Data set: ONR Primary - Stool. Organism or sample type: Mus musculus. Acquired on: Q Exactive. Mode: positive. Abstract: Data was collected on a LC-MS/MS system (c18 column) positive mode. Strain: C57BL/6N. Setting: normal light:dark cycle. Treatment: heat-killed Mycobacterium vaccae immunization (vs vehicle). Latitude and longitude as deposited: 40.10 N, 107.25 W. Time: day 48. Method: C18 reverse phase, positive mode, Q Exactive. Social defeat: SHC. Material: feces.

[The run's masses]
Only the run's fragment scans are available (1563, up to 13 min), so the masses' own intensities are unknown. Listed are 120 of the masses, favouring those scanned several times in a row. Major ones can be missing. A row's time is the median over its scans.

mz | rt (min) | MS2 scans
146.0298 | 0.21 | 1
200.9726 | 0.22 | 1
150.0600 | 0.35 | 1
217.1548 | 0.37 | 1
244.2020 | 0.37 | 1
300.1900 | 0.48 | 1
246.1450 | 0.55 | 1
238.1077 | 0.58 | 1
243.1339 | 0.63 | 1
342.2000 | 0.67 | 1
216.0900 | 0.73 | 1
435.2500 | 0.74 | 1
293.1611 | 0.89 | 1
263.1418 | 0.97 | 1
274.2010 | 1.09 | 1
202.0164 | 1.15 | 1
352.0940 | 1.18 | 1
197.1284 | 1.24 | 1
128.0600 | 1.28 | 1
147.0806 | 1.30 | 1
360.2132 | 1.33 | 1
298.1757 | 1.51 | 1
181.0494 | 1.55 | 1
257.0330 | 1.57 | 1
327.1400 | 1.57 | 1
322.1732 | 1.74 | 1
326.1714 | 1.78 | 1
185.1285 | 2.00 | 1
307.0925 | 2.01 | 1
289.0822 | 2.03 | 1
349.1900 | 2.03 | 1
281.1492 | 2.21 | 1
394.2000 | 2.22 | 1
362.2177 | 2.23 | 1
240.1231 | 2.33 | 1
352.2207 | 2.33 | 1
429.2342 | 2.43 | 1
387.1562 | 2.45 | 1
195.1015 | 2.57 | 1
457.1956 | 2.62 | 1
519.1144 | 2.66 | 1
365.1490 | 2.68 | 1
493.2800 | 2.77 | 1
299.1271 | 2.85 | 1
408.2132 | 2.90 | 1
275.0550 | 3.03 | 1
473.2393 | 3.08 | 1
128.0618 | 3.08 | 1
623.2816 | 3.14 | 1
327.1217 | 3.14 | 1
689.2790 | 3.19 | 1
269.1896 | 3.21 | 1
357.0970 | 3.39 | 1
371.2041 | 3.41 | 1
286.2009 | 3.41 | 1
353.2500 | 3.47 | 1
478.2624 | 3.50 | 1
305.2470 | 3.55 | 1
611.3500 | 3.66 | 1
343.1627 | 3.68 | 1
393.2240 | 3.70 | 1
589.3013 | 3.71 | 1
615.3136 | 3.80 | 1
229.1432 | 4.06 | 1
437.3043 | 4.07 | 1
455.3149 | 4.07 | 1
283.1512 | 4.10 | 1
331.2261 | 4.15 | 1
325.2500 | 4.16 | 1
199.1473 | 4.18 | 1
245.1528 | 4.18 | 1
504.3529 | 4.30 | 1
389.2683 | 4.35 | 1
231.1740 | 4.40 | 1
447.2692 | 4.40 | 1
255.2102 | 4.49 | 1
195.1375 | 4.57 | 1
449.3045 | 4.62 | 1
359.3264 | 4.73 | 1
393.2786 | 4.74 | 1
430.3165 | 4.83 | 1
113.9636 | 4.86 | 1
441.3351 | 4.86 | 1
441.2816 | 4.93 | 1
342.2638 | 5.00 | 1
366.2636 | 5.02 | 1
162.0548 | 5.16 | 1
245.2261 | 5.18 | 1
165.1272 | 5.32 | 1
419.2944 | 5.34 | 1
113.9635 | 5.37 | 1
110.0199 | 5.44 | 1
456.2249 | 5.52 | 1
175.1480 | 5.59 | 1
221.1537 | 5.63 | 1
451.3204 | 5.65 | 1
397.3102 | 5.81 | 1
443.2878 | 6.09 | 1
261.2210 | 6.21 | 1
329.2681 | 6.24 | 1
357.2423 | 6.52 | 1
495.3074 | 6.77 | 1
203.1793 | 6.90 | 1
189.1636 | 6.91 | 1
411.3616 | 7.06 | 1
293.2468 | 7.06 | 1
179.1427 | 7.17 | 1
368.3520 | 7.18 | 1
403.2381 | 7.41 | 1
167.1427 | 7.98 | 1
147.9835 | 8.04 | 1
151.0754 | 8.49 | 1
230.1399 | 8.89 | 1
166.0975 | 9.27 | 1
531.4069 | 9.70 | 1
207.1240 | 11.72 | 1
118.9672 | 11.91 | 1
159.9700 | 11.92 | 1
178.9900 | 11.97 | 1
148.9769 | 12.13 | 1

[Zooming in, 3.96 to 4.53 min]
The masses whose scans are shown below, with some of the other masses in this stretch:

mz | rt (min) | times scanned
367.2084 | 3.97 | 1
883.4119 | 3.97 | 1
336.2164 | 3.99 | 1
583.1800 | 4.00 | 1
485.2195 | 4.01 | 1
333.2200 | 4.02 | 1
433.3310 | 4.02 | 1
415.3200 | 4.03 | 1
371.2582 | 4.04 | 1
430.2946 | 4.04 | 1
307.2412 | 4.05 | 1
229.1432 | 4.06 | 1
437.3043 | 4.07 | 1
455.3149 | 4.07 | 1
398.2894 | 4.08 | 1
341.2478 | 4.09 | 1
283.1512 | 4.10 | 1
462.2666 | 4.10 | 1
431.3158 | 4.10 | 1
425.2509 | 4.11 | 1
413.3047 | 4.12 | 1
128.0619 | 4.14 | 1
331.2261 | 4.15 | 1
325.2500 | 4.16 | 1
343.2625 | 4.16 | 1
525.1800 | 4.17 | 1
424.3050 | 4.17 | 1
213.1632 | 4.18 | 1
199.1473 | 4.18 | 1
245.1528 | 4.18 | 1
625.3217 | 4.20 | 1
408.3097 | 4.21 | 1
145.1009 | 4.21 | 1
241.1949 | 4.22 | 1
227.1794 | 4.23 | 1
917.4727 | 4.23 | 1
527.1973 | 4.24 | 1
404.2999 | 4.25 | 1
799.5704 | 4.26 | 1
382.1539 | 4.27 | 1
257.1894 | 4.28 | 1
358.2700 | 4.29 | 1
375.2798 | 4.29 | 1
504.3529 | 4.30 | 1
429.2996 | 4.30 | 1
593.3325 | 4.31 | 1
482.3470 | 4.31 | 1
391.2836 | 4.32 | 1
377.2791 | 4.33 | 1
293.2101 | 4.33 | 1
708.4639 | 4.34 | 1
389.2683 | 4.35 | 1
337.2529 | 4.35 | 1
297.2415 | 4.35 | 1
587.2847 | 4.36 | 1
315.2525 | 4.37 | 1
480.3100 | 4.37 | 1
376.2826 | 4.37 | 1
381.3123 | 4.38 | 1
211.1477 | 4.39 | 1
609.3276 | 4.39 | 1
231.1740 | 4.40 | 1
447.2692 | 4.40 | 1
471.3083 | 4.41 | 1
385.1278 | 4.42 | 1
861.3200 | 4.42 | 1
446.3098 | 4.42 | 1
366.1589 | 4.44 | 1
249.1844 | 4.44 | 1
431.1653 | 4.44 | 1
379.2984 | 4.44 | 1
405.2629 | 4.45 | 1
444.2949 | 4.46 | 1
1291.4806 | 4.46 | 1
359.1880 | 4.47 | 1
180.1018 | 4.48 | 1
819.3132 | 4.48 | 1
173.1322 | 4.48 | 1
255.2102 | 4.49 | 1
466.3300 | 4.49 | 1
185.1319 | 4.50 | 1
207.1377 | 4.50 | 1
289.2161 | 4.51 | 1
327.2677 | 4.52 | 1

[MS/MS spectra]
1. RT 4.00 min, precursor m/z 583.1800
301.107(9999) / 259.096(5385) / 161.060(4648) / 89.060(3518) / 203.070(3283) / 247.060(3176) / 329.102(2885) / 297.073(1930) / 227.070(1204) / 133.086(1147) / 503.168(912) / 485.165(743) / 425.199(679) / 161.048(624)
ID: Ion C30H31O12+, likely [M+H]+ of C30H30O12; structure open.
Peaks: 89.060: C4H9O2+ | 133.086: C6H13O3+ | 161.060: C10H9O2+ | 203.070: C12H11O3+ | 227.070: C14H11O3+ | 247.060: C13H11O5+ | 259.096: C15H15O4+ | 301.107: C17H17O5+ | 329.102: C18H17O6+ | 503.168: C29H27O8+

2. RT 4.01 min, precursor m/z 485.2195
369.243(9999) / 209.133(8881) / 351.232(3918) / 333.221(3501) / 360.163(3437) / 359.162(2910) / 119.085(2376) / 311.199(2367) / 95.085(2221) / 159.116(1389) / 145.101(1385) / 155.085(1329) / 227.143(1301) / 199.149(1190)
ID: Ion C24H37O8S+, likely [M+H]+ of C24H36O8S; structure open. Likely class: Steroids and steroid derivatives.
Peaks: 95.085: C7H11+ | 119.085: C9H11+ | 145.101: C11H13+ | 155.085: C12H11+ | 159.116: C12H15+ | 199.149: C15H19+ | 209.133: C16H17+ | 227.143: C16H19O+

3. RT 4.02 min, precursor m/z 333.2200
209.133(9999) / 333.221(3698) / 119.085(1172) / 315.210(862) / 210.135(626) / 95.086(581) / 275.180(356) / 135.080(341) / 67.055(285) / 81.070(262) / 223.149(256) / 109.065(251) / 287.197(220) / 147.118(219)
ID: Formula only (level 4): ion C24H29O+; adduct uncertain.
Peaks: 95.086: C7H11+ | 119.085: C9H11+ | 209.133: C16H17+ | 315.210: C24H27+ | 333.221: precursor

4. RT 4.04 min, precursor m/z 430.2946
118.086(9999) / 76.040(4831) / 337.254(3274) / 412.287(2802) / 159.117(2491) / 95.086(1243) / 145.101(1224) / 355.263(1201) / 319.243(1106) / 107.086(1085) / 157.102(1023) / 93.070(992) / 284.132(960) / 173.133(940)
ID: Tentatively glycohyocholic acid, CC(CCC(=O)NCC(=O)O)C1CCC2C3C(O)C(O)C4CC(O)CCC4(C)C3CCC12C or a related isomer (C26H43NO6, [M+H-2H2O]+). Likely class: Steroids and steroid derivatives.
Peaks: 76.040: C2H6NO2+ | 93.070: C7H9+ | 95.086: C7H11+ | 107.086: C8H11+ | 118.086: C5H12NO2+ | 145.101: C11H13+ | 157.102: C12H13+ | 159.117: C12H15+ | 173.133: C13H17+ | 319.243: C24H31+ | 337.254: C24H33O+ | 355.263: C24H35O2+
Possible structures (probability): glycohyocholic acid, CC(CCC(=O)NCC(=O)O)C1CCC2C3C(O)C(O)C4CC(O)CCC4(C)C3CCC12C as [M+H-2H2O]+: 28% | 7-oxo-glycolithocholate, CC(CCC(=O)NCC(=O)O)C1CCC2C3C(=O)CC4CC(O)CCC4(C)C3CCC12C as [M+H-H2O]+: 9% | something else: 63%

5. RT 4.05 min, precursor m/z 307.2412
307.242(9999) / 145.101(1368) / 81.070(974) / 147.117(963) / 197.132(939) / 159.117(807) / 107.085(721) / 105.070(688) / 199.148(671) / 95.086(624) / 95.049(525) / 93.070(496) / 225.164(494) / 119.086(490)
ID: The ion is C23H31+. Possibly formed in the source.
Peaks: 81.070: C6H9+ | 93.070: C7H9+ | 95.086: C7H11+ | 105.070: C8H9+ | 107.085: C8H11+ | 119.086: C9H11+ | 145.101: C11H13+ | 147.117: C11H15+ | 159.117: C12H15+ | 197.132: C15H17+ | 199.148: C15H19+ | 225.164: C17H21+ | 307.242: precursor

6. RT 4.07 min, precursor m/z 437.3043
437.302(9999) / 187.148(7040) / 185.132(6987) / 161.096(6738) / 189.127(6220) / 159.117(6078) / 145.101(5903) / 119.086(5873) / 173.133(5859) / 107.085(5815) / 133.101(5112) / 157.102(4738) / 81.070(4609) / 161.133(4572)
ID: Tentative composition C27H42NaO3+. Another ion of the same compound would help confirm this.
Peaks: 81.070: C6H9+ | 107.085: C8H11+ | 119.086: C9H11+ | 133.101: C10H13+ | 145.101: C11H13+ | 157.102: C12H13+ | 159.117: C12H15+ | 161.096: C11H13O+ | 161.133: C12H17+ | 173.133: C13H17+ | 185.132: C14H17+ | 187.148: C14H19+ | 189.127: C13H17O+ | 437.302: precursor

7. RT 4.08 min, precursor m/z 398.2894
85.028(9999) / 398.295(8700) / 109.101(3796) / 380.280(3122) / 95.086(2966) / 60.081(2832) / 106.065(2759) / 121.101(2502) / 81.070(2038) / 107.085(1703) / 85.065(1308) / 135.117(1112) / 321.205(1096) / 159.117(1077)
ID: Level 3: CAR 15:2;O | C22H39NO5 | [M+H]+.
Peaks: 60.081: C3H10N+ | 81.070: C6H9+ | 85.028: C4H5O2+ | 85.065: C5H9O+ | 95.086: C7H11+ | 106.065: C7H8N+ | 107.085: C8H11+ | 109.101: C8H13+ | 121.101: C9H13+ | 135.117: C10H15+ | 159.117: C12H15+ | 321.205: C19H29O4+ | 380.280: C22H38NO4+ | 398.295: precursor

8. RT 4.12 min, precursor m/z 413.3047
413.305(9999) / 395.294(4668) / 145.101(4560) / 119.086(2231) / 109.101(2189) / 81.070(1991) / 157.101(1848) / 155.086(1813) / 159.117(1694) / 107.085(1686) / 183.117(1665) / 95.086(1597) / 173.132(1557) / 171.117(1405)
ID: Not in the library, but it fragments like Dehydroeburicoic acid (C=C(CCC(C(=O)O)C1CCC2(C)C3=CCC4C(C)(CCC(O)C4(C)C)C3=CCC12C)C(C)C) offset by -56.0626 = -C4H8. So [M+H]+ of C27H40O3. The scaffold is a hypothesis.
Peaks: 81.070: C6H9+ | 95.086: C7H11+ | 107.085: C8H11+ | 109.101: C8H13+ | 119.086: C9H11+ | 145.101: C11H13+ | 155.086: C12H11+ | 157.101: C12H13+ | 159.117: C12H15+ | 171.117: C13H15+ | 173.132: C13H17+ | 183.117: C14H15+ | 413.305: precursor

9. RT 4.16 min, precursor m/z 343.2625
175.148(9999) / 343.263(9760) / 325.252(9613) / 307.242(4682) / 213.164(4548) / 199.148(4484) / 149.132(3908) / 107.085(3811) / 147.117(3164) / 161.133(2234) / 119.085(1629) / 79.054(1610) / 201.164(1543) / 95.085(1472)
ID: The ion is C23H35O2+.
Peaks: 79.054: C6H7+ | 95.085: C7H11+ | 107.085: C8H11+ | 119.085: C9H11+ | 147.117: C11H15+ | 149.132: C11H17+ | 161.133: C12H17+ | 175.148: C13H19+ | 199.148: C15H19+ | 201.164: C15H21+ | 213.164: C16H21+ | 307.242: C23H31+ | 325.252: C23H33O+ | 343.263: precursor
Possible structures for C23H34O2 [M+H]+ (probability): CC12CCC(O)CC1CCC1C2CCC23CC4CC4C(=O)C2CCC13: 23% | CC12CCC(O)CC1=CCC1C2CCC2(C)C1CC1CCCC(=O)C12: 7% | C#CC1(O)CCC2(C)C(CCC3C2CCC2(C)C(C(C)=O)CCC32)C1: 4% | something else: 66%

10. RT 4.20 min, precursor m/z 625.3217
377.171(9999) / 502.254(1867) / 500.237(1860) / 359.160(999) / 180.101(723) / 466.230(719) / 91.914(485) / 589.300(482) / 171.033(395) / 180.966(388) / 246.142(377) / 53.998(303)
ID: Tentative composition C33H45N4O8+. This spectrum alone may not be enough to confirm it.
Peaks: 180.101: C10H14NO2+ | 359.160: C19H23N2O5+ | 377.171: C19H25N2O6+ | 500.237: C26H34N3O7+ | 502.254: C26H36N3O7+ | 589.300: C33H41N4O6+

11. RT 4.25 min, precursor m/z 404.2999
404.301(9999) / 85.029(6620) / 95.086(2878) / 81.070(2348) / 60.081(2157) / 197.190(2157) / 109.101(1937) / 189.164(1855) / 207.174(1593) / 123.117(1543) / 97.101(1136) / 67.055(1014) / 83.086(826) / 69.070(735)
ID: [M+H]+ of CAR 14:0;O2, C21H41NO6 (rule-based lipid annotation).
Peaks: 60.081: C3H10N+ | 67.055: C5H7+ | 69.070: C5H9+ | 81.070: C6H9+ | 83.086: C6H11+ | 85.029: C4H5O2+ | 95.086: C7H11+ | 97.101: C7H13+ | 109.101: C8H13+ | 123.117: C9H15+ | 189.164: C14H21+ | 197.190: C13H25O+ | 207.174: C14H23O+ | 404.301: precursor

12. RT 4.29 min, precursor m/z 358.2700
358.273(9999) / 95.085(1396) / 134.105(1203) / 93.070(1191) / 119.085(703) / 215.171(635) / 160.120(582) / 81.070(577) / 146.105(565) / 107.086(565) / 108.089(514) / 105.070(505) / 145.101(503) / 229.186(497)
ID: Formula candidates: C18H36N3O4+ 0.20. By mass alone: 145.101 C11H13+, 119.085 C9H11+, 107.086 C8H11+, 105.070 C8H9+, 95.085 C7H11+, 93.070 C7H9+, 81.070 C6H9+.

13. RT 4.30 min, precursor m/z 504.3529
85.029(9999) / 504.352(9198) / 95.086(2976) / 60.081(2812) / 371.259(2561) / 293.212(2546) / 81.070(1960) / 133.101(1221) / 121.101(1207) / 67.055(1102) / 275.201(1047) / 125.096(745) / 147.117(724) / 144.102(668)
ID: Formula candidates: C26H50NO8+ 0.58. Under C26H50NO8+: fragment formulas: 371.259 C24H35O3+, 275.201 C18H27O2+, 147.117 C11H15+, 133.101 C10H13+, 125.096 C8H13O+, 121.101 C9H13+, 95.086 C7H11+, 85.029 C4H5O2+, 81.070 C6H9+, 67.055 C5H7+.

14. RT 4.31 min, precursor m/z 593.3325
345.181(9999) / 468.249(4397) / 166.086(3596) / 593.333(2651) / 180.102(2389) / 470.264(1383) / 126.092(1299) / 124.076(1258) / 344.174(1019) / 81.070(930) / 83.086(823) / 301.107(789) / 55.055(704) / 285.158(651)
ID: Ion C33H45N4O6+, likely [M+H]+ of C33H44N4O6; structure open. Likely class: Tetrapyrroles and derivatives.
Peaks: 55.055: C4H7+ | 81.070: C6H9+ | 83.086: C6H11+ | 124.076: C7H10NO+ | 126.092: C7H12NO+ | 166.086: C9H12NO2+ | 180.102: C10H14NO2+ | 285.158: C17H21N2O2+ | 344.174: C19H24N2O4+• | 345.181: C19H25N2O4+ | 468.249: C26H34N3O5+ | 470.264: C26H36N3O5+ | 593.333: precursor
Possible structures for C33H44N4O6 [M+H]+ (probability): Urobilinogen, CCC1=C(C)C(Cc2[nH]c(Cc3[nH]c(CC4NC(=O)C(C)=C4CC)c(C)c3CCC(=O)O)c(CCC(=O)O)c2C)NC1=O: 33% | something else: 67%

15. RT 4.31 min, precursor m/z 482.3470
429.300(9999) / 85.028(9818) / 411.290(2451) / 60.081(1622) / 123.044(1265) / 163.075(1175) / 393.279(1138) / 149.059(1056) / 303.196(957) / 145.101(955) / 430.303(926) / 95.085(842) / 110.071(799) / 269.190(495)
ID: acylcarnitine; CAR 20:3;O2; C27H47NO6; [M+H]+.
Peaks: 60.081: C3H10N+ | 85.028: C4H5O2+ | 95.085: C7H11+ | 123.044: C7H7O2+ | 145.101: C11H13+ | 149.059: C9H9O2+ | 163.075: C10H11O2+ | 393.279: C27H37O2+ | 411.290: C27H39O3+ | 429.300: C27H41O4+

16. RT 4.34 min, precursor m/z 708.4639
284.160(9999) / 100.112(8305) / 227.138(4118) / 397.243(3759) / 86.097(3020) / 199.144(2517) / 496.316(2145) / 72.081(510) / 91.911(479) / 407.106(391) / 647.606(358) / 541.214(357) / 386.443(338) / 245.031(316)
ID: By mass alone: 100.112 C6H14N+, 86.097 C5H12N+, 72.081 C4H10N+.

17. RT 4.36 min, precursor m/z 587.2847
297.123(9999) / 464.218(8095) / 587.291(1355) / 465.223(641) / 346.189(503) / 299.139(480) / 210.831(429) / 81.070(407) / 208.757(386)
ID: Ion C33H39N4O6+, likely [M+H]+ of C33H38N4O6; structure open. Likely class: Tetrapyrroles and derivatives. This scan alone may not settle the call.
Peaks: 81.070: C6H9+ | 297.123: C17H17N2O3+ | 299.139: C17H19N2O3+ | 464.218: C26H30N3O5+ | 587.291: precursor
Possible structures for C33H38N4O6 [M+H]+ (probability): C=CC1=C(C)C(Cc2[nH]c(C=C3N=C(CC4NC(=O)C(C)=C4C=C)C(C)=C3CCC(=O)O)c(CCC(=O)O)c2C)NC1=O (in silico): 12% | something else: 88%

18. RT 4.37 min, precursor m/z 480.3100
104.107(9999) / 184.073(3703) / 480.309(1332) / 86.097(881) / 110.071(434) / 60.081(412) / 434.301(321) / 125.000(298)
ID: Fragments are those of a lysophosphatidylcholine. Mass fits LPC 15:1, C23H46NO7P, as [M+H]+.
Peaks: 60.081: C3H10N+ | 86.097: C5H12N+ | 104.107: C5H14NO+ | 184.073: C5H15NO4P+ | 480.309: precursor

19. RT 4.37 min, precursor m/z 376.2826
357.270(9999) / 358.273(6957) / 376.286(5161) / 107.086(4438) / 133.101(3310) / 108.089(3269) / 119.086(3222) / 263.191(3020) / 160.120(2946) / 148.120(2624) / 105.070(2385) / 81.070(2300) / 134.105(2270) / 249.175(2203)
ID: Tentative composition C23H38NO3+. This scan alone may not settle the call.

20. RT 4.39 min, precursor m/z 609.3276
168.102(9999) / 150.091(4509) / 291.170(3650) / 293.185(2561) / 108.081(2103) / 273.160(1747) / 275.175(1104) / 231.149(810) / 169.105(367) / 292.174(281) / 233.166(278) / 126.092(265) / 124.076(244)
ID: Tentative composition C33H45N4O7+. Likely class: Tetrapyrroles and derivatives. This scan alone may not settle the call.
Peaks: 108.081: C7H10N+ | 150.091: C9H12NO+ | 168.102: C9H14NO2+ | 231.149: C14H19N2O+ | 273.160: C16H21N2O2+ | 275.175: C16H23N2O2+ | 291.170: C16H23N2O3+ | 293.185: C16H25N2O3+

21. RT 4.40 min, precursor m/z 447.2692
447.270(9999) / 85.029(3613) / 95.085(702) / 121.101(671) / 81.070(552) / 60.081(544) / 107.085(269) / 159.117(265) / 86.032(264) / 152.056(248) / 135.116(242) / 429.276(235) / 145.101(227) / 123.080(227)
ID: Tentative composition C24H40NaO6+. This scan alone may not settle the call.
Peaks: 81.070: C6H9+ | 85.029: C4H5O2+ | 95.085: C7H11+ | 107.085: C8H11+ | 121.101: C9H13+ | 123.080: C8H11O+ | 135.116: C10H15+ | 145.101: C11H13+ | 159.117: C12H15+ | 447.270: precursor

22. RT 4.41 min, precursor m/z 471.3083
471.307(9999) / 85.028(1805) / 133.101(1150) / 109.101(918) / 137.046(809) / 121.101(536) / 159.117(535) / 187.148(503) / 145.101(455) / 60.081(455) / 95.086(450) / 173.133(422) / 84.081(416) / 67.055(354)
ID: By mass alone: 173.133 C13H17+, 159.117 C12H15+, 145.101 C11H13+, 133.101 C10H13+, 121.101 C9H13+, 109.101 C8H13+, 95.086 C7H11+, 85.028 C4H5O2+, 84.081 C5H10N+, 67.055 C5H7+, 60.081 C3H10N+.

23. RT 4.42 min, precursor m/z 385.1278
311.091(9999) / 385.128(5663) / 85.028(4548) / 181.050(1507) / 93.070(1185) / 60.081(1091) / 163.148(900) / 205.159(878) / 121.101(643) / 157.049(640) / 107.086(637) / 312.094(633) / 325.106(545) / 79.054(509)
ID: Ion C21H21O7+, likely [M+H]+ of C21H20O7; structure open.
Peaks: 79.054: C6H7+ | 85.028: C4H5O2+ | 93.070: C7H9+ | 107.086: C8H11+ | 121.101: C9H13+ | 157.049: C7H9O4+ | 181.050: C9H9O4+ | 311.091: C18H15O5+ | 325.106: C19H17O5+ | 385.128: precursor

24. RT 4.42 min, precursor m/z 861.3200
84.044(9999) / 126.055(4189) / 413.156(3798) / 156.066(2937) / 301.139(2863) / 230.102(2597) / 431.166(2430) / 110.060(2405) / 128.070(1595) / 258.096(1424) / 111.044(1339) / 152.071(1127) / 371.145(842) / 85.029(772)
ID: By mass alone: 156.066 C7H10NO3+, 152.071 C8H10NO2+, 126.055 C6H8NO2+, 111.044 C6H7O2+, 110.060 C6H8NO+, 85.029 C4H5O2+, 84.044 C4H6NO+.

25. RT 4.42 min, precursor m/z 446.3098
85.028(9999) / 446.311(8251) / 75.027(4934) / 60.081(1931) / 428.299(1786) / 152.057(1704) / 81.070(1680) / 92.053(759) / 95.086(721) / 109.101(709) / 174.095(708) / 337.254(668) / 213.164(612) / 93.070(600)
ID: Probably CAR 16:1;O3, C23H43NO7, as [M+H]+.
Peaks: 60.081: C3H10N+ | 81.070: C6H9+ | 85.028: C4H5O2+ | 93.070: C7H9+ | 95.086: C7H11+ | 109.101: C8H13+ | 213.164: C16H21+ | 428.299: C23H42NO6+ | 446.311: precursor

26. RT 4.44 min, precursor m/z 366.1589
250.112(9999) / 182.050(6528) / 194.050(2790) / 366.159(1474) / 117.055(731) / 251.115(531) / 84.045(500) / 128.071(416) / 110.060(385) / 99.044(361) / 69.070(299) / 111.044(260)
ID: Ion C16H24N5O3S+, likely [M+H]+ of C16H23N5O3S; structure open. Likely class: Purine nucleosides.
Peaks: 84.045: C4H6NO+ | 117.055: C5H9O3+ | 128.071: C6H10NO2+ | 182.050: C6H8N5S+ | 194.050: C7H8N5S+ | 250.112: C11H16N5S+ | 366.159: precursor
Possible structures for C16H23N5O3S [M+H]+ (probability): CSc1nc(NCC=C(C)C)c2ncn(C3CC(O)C(CO)O3)c2n1 (in silico): 19% | something else: 81%

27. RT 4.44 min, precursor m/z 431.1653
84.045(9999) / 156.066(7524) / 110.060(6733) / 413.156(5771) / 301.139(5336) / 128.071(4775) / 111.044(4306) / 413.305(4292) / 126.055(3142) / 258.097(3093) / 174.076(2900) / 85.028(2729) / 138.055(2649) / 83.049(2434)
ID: Tentative composition C18H27N2O10+.
Peaks: 83.049: C5H7O+ | 84.045: C4H6NO+ | 85.028: C4H5O2+ | 110.060: C6H8NO+ | 111.044: C6H7O2+ | 126.055: C6H8NO2+ | 128.071: C6H10NO2+ | 138.055: C7H8NO2+ | 156.066: C7H10NO3+ | 174.076: C7H12NO4+ | 258.097: C11H16NO6+ | 301.139: C13H21N2O6+ | 413.156: C18H25N2O9+

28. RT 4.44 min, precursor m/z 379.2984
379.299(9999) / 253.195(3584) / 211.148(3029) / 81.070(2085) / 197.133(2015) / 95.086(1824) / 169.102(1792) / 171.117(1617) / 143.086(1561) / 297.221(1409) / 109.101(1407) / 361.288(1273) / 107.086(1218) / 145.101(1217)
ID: The ion is C27H39O+. Likely class: Steroids and steroid derivatives.
Peaks: 81.070: C6H9+ | 95.086: C7H11+ | 107.086: C8H11+ | 109.101: C8H13+ | 143.086: C11H11+ | 145.101: C11H13+ | 169.102: C13H13+ | 171.117: C13H15+ | 197.133: C15H17+ | 211.148: C16H19+ | 253.195: C19H25+ | 297.221: C21H29O+ | 361.288: C27H37+ | 379.299: precursor

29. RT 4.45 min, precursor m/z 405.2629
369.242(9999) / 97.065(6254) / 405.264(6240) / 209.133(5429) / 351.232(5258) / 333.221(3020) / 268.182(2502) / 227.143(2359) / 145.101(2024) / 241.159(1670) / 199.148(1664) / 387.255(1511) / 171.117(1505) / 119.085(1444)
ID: Tentatively 7alpha,12alpha-dihydroxy-3-oxochol-4-en-24-oate, CC(CCC(=O)O)C1CCC2C3C(O)CC4=CC(=O)CCC4(C)C3CC(O)C12C or a related isomer (C24H36O5, [M+H]+). Likely class: Steroids and steroid derivatives.
Peaks: 97.065: C6H9O+ | 119.085: C9H11+ | 145.101: C11H13+ | 171.117: C13H15+ | 199.148: C15H19+ | 209.133: C16H17+ | 227.143: C16H19O+ | 241.159: C17H21O+ | 268.182: C19H24O+• | 333.221: C24H29O+ | 351.232: C24H31O2+ | 369.242: C24H33O3+ | 387.255: C24H35O4+ | 405.264: precursor
Possible structures for C24H36O5 [M+H]+ (probability): 7alpha,12alpha-dihydroxy-3-oxochol-4-en-24-oate, CC(CCC(=O)O)C1CCC2C3C(O)CC4=CC(=O)CCC4(C)C3CC(O)C12C: 19% | 3alpha,12alpha-Dihydroxy-6-oxo-5beta-chol-7-en-24-oic Acid, CC(CCC(=O)O)C1CCC2C3=CC(=O)C4CC(O)CCC4(C)C3CC(O)C21C: 12% | something else: 69%

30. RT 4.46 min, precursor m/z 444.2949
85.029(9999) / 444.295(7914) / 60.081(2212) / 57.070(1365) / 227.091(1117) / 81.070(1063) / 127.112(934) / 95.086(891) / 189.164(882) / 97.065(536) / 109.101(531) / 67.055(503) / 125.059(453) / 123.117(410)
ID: Tentatively the lipid CAR 16:2;O3 (C23H41NO7, [M+H]+).
Peaks: 57.070: C4H9+ | 60.081: C3H10N+ | 67.055: C5H7+ | 81.070: C6H9+ | 85.029: C4H5O2+ | 95.086: C7H11+ | 97.065: C6H9O+ | 109.101: C8H13+ | 123.117: C9H15+ | 125.059: C7H9O2+ | 127.112: C8H15O+ | 189.164: C14H21+ | 227.091: C11H15O5+ | 444.295: precursor

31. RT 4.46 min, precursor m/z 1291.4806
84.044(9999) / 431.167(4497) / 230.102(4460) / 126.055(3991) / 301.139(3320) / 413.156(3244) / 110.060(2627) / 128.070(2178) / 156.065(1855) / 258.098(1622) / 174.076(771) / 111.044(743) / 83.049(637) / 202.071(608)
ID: By mass alone: 156.065 C7H10NO3+, 126.055 C6H8NO2+, 111.044 C6H7O2+, 84.044 C4H6NO+, 83.049 C5H7O+.

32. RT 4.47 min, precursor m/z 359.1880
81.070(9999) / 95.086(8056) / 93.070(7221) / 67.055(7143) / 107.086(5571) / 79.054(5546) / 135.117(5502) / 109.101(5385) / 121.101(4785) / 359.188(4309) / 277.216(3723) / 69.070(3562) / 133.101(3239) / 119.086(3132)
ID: Formula candidates: C18H31O5S+ 0.37. By mass alone: 135.117 C10H15+, 133.101 C10H13+, 121.101 C9H13+, 119.086 C9H11+, 109.101 C8H13+, 107.086 C8H11+, 95.086 C7H11+, 93.070 C7H9+, 81.070 C6H9+, 79.054 C6H7+, 69.070 C5H9+, 67.055 C5H7+.

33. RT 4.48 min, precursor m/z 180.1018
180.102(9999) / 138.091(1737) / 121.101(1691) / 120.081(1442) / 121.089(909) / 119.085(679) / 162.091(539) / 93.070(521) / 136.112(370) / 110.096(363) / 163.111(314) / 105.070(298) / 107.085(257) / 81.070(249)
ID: The ion is C10H14NO2+.
Peaks: 81.070: C6H9+ | 93.070: C7H9+ | 105.070: C8H9+ | 107.085: C8H11+ | 110.096: C7H12N+ | 119.085: C9H11+ | 120.081: C8H10N+ | 121.089: C8H11N+• | 121.101: C9H13+ | 136.112: C9H14N+ | 138.091: C8H12NO+ | 162.091: C10H12NO+ | 180.102: precursor

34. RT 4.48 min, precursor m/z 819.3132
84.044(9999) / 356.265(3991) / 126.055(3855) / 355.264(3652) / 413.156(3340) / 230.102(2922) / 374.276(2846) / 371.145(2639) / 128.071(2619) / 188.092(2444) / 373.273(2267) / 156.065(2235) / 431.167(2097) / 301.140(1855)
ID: By mass alone: 128.071 C6H10NO2+, 126.055 C6H8NO2+, 84.044 C4H6NO+.

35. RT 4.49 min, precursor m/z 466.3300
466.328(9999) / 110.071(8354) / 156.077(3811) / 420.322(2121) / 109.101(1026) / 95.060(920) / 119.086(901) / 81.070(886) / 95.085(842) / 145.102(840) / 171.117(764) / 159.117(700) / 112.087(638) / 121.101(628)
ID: Tentative composition C25H44N3O5+.
Peaks: 81.070: C6H9+ | 95.060: C5H7N2+ | 95.085: C7H11+ | 109.101: C8H13+ | 110.071: C5H8N3+ | 112.087: C5H10N3+ | 119.086: C9H11+ | 121.101: C9H13+ | 145.102: C11H13+ | 156.077: C6H10N3O2+ | 159.117: C12H15+ | 171.117: C13H15+ | 420.322: C24H42N3O3+ | 466.328: precursor
Possible structures for C25H43N3O5 [M+H]+ (probability): O=C(O)CCCCCCCCCCCCCCCCCC(=O)NC(Cc1cnc[nH]1)C(=O)O (in silico): 10% | something else: 90%

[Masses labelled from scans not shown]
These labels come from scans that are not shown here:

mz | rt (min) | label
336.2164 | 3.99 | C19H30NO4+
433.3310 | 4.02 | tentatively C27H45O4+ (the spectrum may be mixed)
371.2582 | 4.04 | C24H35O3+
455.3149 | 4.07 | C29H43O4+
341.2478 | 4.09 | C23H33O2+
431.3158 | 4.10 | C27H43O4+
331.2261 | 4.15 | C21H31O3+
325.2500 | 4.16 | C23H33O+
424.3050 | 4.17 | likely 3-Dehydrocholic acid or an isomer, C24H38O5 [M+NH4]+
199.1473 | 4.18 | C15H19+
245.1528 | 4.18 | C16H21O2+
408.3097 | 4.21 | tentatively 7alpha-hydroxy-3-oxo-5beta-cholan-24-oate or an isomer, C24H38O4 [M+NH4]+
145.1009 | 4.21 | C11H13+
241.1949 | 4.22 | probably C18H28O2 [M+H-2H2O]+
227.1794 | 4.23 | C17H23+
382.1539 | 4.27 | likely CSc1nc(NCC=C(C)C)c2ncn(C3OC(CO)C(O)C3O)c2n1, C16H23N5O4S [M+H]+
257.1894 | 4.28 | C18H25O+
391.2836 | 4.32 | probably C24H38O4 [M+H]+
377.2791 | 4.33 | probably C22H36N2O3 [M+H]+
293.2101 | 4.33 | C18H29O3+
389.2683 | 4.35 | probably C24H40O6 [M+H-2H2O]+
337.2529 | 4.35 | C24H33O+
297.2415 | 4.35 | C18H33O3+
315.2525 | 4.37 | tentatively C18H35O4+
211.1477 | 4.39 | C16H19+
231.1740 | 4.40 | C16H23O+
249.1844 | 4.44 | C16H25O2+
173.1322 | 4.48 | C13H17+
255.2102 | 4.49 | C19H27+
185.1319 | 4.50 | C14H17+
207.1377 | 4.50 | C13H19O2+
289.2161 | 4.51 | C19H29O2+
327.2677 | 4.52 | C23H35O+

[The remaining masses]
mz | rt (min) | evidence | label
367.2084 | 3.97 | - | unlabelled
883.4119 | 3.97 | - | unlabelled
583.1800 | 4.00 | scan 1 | probably C30H30O12 [M+H]+
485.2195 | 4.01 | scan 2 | probably C24H36O8S [M+H]+
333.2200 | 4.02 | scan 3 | C24H29O+
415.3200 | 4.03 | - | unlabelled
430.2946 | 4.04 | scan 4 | tentatively glycohyocholic acid or an isomer, C26H43NO6 [M+H-2H2O]+
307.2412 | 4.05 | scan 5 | probably C23H31+
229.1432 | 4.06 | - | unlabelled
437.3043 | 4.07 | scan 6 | tentatively C27H42NaO3+
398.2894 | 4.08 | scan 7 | CAR 15:2;O, C22H39NO5 [M+H]+
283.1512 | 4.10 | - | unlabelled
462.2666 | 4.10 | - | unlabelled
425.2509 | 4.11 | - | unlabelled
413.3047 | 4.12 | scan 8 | probably C27H40O3 [M+H]+
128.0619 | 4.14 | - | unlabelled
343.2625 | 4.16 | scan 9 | C23H35O2+
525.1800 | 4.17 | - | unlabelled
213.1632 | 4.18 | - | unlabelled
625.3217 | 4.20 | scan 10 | tentatively C33H45N4O8+
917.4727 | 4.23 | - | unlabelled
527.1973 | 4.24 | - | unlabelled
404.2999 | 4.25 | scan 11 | CAR 14:0;O2, C21H41NO6 [M+H]+
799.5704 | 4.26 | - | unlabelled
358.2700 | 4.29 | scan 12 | unlabelled
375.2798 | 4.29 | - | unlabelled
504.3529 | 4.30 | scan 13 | unlabelled
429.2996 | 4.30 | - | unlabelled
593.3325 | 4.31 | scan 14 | probably C33H44N4O6 [M+H]+
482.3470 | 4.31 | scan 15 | CAR 20:3;O2, C27H47NO6 [M+H]+
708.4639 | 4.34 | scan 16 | unlabelled
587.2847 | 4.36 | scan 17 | probably C33H38N4O6 [M+H]+
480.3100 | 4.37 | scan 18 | LPC 15:1, C23H46NO7P [M+H]+
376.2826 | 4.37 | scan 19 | tentatively C23H38NO3+
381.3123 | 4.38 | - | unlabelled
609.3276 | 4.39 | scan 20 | tentatively C33H45N4O7+
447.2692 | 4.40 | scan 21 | tentatively C24H40NaO6+
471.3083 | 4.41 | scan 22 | unlabelled
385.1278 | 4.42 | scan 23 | probably C21H20O7 [M+H]+
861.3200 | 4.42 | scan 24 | unlabelled
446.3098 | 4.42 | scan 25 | likely CAR 16:1;O3, C23H43NO7 [M+H]+
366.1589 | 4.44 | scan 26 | probably C16H23N5O3S [M+H]+
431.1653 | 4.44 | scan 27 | tentatively C18H27N2O10+
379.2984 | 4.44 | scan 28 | C27H39O+
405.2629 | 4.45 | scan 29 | tentatively 7alpha,12alpha-dihydroxy-3-oxochol-4-en-24-oate or an isomer, C24H36O5 [M+H]+
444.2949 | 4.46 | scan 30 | tentatively CAR 16:2;O3, C23H41NO7 [M+H]+
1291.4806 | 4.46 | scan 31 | unlabelled
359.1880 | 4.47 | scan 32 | unlabelled
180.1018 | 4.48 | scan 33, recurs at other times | C10H14NO2+ (perhaps background, or a peak's tail)
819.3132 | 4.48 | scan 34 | unlabelled
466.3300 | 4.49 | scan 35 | tentatively C25H44N3O5+